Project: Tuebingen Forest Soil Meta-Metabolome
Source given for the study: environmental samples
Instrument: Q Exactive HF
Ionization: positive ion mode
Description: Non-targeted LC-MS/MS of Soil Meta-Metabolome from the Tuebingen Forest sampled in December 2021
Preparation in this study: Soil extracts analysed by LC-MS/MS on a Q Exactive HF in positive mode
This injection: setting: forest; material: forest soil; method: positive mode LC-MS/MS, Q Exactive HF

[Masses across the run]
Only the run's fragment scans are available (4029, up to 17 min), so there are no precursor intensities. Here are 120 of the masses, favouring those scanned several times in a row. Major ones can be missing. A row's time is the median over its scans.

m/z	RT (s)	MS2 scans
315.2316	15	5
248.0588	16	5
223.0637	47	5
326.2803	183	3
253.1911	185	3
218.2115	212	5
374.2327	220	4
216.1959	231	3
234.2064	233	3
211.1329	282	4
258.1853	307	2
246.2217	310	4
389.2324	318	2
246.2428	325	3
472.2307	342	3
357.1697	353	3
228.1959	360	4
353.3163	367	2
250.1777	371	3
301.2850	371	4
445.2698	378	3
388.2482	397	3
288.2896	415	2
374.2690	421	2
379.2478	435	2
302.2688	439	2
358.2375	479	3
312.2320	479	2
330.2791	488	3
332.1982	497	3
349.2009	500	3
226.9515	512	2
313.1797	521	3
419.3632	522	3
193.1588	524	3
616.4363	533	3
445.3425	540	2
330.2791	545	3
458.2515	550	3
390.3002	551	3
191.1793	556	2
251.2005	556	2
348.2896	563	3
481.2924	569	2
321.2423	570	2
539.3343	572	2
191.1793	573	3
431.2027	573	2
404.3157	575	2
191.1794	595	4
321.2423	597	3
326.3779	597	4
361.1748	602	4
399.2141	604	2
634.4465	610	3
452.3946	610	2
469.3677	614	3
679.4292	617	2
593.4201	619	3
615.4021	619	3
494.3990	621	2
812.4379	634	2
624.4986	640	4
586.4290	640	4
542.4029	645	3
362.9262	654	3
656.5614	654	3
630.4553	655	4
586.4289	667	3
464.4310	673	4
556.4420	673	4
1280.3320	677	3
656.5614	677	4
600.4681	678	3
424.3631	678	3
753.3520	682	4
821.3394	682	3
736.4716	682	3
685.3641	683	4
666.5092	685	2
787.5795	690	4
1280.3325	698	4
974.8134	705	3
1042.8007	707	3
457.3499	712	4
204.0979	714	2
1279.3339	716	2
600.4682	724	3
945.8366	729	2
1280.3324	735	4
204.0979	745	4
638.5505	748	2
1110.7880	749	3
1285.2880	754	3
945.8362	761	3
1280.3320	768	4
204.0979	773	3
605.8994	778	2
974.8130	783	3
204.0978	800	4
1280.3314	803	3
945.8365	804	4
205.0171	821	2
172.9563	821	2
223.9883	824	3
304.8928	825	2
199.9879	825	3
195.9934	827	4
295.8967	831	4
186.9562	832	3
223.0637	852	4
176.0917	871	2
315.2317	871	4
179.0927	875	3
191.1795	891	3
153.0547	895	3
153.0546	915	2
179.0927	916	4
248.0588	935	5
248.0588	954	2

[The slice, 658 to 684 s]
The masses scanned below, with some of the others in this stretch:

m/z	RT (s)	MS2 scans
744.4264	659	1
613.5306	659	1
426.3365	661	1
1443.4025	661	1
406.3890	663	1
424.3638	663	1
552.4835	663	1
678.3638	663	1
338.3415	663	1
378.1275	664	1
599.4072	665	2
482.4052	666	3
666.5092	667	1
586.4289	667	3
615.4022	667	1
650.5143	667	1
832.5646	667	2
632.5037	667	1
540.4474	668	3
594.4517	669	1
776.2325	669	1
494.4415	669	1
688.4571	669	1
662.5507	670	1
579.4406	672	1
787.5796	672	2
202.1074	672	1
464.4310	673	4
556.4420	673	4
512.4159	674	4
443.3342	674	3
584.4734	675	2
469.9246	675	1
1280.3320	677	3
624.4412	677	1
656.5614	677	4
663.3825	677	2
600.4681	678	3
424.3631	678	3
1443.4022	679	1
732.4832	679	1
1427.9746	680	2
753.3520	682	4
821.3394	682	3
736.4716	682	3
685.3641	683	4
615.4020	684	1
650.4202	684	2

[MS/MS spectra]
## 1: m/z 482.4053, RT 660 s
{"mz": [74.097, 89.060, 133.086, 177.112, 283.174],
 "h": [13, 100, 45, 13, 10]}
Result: C25H56NO7+; most likely C25H52O7 as [M+NH4]+. No structure assigned.
Possible structures for C25H52O7 [M+NH4]+ (probability): CCCCCCCCCCCCCOCCOCCOCCOCCOCCOCCO 0.21; CCCCCCCCCCCC(C)OCCOCCOCCOCCOCCOCCO (in silico) 0.12; CC(C)CCCCCCCCCCOCCOCCOCCOCCOCCOCCO 0.03; something else 0.64

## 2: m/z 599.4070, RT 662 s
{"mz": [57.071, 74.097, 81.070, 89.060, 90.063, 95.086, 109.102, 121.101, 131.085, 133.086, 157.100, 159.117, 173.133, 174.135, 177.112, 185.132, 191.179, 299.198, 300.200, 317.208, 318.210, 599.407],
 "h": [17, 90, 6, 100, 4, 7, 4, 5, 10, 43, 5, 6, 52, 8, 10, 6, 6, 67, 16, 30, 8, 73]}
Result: Low-mass fragments fit 173.133 C13H17+, 159.117 C12H15+, 95.086 C7H11+, 89.060 C4H9O2+, 81.070 C6H9+, 74.097 C4H12N+. Often a marker: 89.060 (polyethylene glycol unit); isomers are possible. No confident formula. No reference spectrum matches.

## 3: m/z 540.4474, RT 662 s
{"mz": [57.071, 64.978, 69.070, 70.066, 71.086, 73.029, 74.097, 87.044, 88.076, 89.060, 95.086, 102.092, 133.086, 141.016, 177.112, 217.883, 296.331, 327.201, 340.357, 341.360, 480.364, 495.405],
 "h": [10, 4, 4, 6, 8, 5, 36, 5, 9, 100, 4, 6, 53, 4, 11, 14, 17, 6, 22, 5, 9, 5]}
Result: The ion is C28H62NO8+. Likely class: Organooxygen compounds.
Peak formulas, by exact mass: 95.086 C7H11+; 87.044 C4H7O2+; 73.029 C3H5O2+; 71.086 C5H11+; 69.070 C5H9+; 57.071 C4H9+

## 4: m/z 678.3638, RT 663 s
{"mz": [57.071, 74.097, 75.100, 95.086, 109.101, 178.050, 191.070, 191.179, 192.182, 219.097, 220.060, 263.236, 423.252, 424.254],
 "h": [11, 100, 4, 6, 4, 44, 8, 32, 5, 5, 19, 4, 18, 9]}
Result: Low-mass fragments fit 95.086 C7H11+, 74.097 C4H12N+. No confident formula. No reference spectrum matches.

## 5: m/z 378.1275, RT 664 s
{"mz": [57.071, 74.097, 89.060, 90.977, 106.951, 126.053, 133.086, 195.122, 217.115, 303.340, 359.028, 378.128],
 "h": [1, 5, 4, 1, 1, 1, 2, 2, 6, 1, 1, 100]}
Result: Low-mass fragments fit 89.060 C4H9O2+, 74.097 C4H12N+. Often a marker: 89.060 (polyethylene glycol unit); isomers are possible. No confident formula. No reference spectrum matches.

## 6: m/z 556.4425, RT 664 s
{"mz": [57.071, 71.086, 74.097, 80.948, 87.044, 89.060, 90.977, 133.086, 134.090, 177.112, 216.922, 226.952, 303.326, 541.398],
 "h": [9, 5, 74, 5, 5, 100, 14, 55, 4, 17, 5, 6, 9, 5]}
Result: The ion is C28H62NO9+. Likely class: Organooxygen compounds.
Peak formulas, by exact mass: 177.112 C8H17O4+; 89.060 C4H9O2+; 87.044 C4H7O2+; 71.086 C5H11+; 57.071 C4H9+

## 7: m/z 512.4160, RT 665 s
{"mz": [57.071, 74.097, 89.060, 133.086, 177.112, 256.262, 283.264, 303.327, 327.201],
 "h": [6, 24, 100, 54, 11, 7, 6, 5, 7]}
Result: The ion is C26H58NO8+.
Peak formulas, by exact mass: 327.201 C14H31O8+; 177.112 C8H17O4+; 89.060 C4H9O2+; 57.071 C4H9+

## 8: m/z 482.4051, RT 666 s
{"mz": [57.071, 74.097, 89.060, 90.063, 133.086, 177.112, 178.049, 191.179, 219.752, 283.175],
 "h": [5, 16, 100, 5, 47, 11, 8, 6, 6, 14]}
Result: C25H56NO7+; most likely C25H52O7 as [M+NH4]+. No structure assigned. Likely class: Organooxygen compounds.
Possible structures for C25H52O7 [M+NH4]+ (probability): CCCCCCCCCCCCCOCCOCCOCCOCCOCCOCCO 0.21; CCCCCCCCCCCC(C)OCCOCCOCCOCCOCCOCCO (in silico) 0.12; CC(C)CCCCCCCCCCOCCOCCOCCOCCOCCOCCO 0.03; something else 0.64
Peak formulas, by exact mass: 283.175 C12H27O7+; 191.179 C14H23+; 57.071 C4H9+

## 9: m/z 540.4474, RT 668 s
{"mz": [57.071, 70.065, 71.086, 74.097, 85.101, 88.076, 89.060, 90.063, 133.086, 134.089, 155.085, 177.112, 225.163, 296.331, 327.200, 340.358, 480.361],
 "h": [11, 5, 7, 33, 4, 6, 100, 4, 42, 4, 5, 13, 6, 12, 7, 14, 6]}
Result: The ion is C28H62NO8+.
Peak formulas, by exact mass: 85.101 C6H13+; 71.086 C5H11+; 57.071 C4H9+

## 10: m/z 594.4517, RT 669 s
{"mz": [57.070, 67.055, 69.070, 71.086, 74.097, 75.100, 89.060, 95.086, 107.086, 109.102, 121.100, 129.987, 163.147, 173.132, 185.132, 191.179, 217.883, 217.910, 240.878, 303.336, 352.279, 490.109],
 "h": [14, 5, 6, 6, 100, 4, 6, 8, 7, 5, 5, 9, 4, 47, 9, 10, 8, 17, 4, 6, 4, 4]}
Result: Ion formula probably C38H60NO4+.
Peak formulas, by exact mass: 191.179 C14H23+; 185.132 C14H17+; 173.132 C13H17+; 109.102 C8H13+; 107.086 C8H11+; 95.086 C7H11+; 74.097 C4H12N+; 71.086 C5H11+; 69.070 C5H9+; 67.055 C5H7+; 57.070 C4H9+

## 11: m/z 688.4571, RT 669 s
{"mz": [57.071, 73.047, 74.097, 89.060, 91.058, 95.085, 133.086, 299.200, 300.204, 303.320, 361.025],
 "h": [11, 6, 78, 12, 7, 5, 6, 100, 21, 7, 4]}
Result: Low-mass fragments fit 89.060 C4H9O2+, 74.097 C4H12N+. Ranked ion formulas (unconfirmed): C35H66N3O8S+, score 0.11. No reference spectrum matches.

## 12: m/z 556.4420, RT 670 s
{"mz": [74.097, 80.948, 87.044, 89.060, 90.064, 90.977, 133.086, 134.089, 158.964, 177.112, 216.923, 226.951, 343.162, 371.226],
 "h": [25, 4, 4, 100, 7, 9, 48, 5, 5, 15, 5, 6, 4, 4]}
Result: The ion is C28H62NO9+.
Peak formulas, by exact mass: 177.112 C8H17O4+; 89.060 C4H9O2+; 87.044 C4H7O2+

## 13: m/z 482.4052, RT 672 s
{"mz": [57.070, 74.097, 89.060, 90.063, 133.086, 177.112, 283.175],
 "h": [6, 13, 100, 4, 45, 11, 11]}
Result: C25H56NO7+; most likely C25H52O7 as [M+NH4]+. No structure assigned.
Possible structures for C25H52O7 [M+NH4]+ (probability): CCCCCCCCCCCCCOCCOCCOCCOCCOCCOCCO 0.21; CCCCCCCCCCCC(C)OCCOCCOCCOCCOCCOCCO (in silico) 0.12; CC(C)CCCCCCCCCCOCCOCCOCCOCCOCCOCCO 0.03; something else 0.64
Peak formulas, by exact mass: 283.175 C12H27O7+; 57.070 C4H9+

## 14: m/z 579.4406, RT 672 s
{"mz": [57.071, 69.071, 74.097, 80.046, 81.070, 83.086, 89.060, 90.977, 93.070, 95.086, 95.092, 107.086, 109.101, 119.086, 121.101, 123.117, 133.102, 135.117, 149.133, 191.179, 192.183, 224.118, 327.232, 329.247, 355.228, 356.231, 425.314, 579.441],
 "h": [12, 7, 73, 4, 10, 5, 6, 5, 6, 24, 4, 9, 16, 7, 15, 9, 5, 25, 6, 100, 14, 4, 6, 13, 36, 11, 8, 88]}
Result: Ion formula probably C38H59O4+.
Peak formulas, by exact mass: 579.441 C38H59O4+ (precursor); 355.228 C23H31O3+; 327.232 C22H31O2+; 191.179 C14H23+; 149.133 C11H17+; 135.117 C10H15+; 123.117 C9H15+; 119.086 C9H11+; 109.101 C8H13+; 107.086 C8H11+; 95.086 C7H11+; 93.070 C7H9+; 83.086 C6H11+; 81.070 C6H9+; 69.071 C5H9+; 57.071 C4H9+

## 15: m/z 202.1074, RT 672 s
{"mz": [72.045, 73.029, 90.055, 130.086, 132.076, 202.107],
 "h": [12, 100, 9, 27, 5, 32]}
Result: The ion is C9H16NO4+.
Peak formulas, by exact mass: 202.107 C9H16NO4+ (precursor); 130.086 C6H12NO2+ loss of C3H4O2; 90.055 C3H8NO2+; 73.029 C3H5O2+; 72.045 C3H6NO+

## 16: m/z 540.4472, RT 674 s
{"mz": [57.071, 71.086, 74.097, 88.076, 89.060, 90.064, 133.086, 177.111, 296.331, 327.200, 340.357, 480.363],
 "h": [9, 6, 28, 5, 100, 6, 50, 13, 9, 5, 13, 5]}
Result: The ion is C28H62NO8+. Likely class: Organooxygen compounds.
Peak formulas, by exact mass: 296.331 C20H42N+; 71.086 C5H11+; 57.071 C4H9+

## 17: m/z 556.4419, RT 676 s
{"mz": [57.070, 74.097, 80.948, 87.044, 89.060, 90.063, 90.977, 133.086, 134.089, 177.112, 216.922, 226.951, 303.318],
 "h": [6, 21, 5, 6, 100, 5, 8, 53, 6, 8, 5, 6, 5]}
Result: The ion is C28H62NO9+.
Peak formulas, by exact mass: 177.112 C8H17O4+; 89.060 C4H9O2+; 87.044 C4H7O2+; 57.070 C4H9+

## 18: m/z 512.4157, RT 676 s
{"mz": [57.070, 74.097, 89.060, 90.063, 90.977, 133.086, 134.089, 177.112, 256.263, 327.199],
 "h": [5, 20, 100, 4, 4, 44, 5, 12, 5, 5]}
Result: The ion is C26H58NO8+.
Peak formulas, by exact mass: 177.112 C8H17O4+; 89.060 C4H9O2+; 57.070 C4H9+

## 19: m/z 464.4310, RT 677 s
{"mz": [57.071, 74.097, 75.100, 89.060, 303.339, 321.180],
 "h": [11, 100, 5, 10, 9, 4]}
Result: Low-mass fragments fit 89.060 C4H9O2+, 74.097 C4H12N+. No confident formula. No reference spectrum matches.

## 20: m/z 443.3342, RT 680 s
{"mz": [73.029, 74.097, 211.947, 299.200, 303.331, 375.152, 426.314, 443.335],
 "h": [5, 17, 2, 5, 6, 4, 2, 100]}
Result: The ion is C23H48NaO6+. This ion alone may not settle the call.

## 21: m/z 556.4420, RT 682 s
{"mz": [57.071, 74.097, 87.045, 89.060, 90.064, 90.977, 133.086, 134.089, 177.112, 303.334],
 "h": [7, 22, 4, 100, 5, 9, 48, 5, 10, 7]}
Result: The ion is C28H62NO9+.
Peak formulas, by exact mass: 177.112 C8H17O4+; 89.060 C4H9O2+; 87.045 C4H7O2+; 57.071 C4H9+

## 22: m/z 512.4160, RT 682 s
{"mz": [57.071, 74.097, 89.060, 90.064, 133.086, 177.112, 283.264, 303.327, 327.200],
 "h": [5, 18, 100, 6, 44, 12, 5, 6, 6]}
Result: Tentatively Dodecylheptaglycol, CCCCCCCCCCCCOCCOCCOCCOCCOCCOCCOCCO or a related isomer (C26H54O8, [M+NH4]+).
Peak formulas, by exact mass: 177.112 C8H17O4+; 89.060 C4H9O2+; 57.071 C4H9+

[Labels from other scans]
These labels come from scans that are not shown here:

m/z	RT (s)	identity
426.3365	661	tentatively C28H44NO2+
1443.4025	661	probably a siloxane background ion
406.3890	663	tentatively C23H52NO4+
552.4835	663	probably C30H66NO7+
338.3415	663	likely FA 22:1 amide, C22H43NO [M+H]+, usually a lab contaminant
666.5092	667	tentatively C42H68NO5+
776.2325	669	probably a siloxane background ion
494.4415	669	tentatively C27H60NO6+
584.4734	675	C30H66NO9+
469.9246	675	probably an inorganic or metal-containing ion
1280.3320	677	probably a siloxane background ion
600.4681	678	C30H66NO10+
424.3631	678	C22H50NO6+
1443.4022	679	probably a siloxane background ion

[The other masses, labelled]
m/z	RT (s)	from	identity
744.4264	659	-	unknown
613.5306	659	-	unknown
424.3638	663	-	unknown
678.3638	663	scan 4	unknown
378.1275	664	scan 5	unknown
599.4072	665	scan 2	unknown
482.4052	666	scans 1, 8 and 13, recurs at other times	probably C25H52O7 [M+NH4]+ (perhaps background, or a peak's tail)
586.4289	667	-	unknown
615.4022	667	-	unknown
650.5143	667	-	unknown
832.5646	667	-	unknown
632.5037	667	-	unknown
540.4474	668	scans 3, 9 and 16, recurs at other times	C28H62NO8+ (perhaps background, or a peak's tail)
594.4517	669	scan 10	tentatively C38H60NO4+
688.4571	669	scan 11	unknown
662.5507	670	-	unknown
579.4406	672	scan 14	tentatively C38H59O4+
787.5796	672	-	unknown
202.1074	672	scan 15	C9H16NO4+
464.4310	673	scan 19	unknown
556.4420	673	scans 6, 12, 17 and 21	C28H62NO9+
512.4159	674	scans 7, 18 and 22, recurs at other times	tentatively Dodecylheptaglycol or an isomer, C26H54O8 [M+NH4]+, usually a lab contaminant (perhaps background, or a peak's tail)
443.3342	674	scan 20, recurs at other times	probably C23H48NaO6+ (perhaps background, or a peak's tail)
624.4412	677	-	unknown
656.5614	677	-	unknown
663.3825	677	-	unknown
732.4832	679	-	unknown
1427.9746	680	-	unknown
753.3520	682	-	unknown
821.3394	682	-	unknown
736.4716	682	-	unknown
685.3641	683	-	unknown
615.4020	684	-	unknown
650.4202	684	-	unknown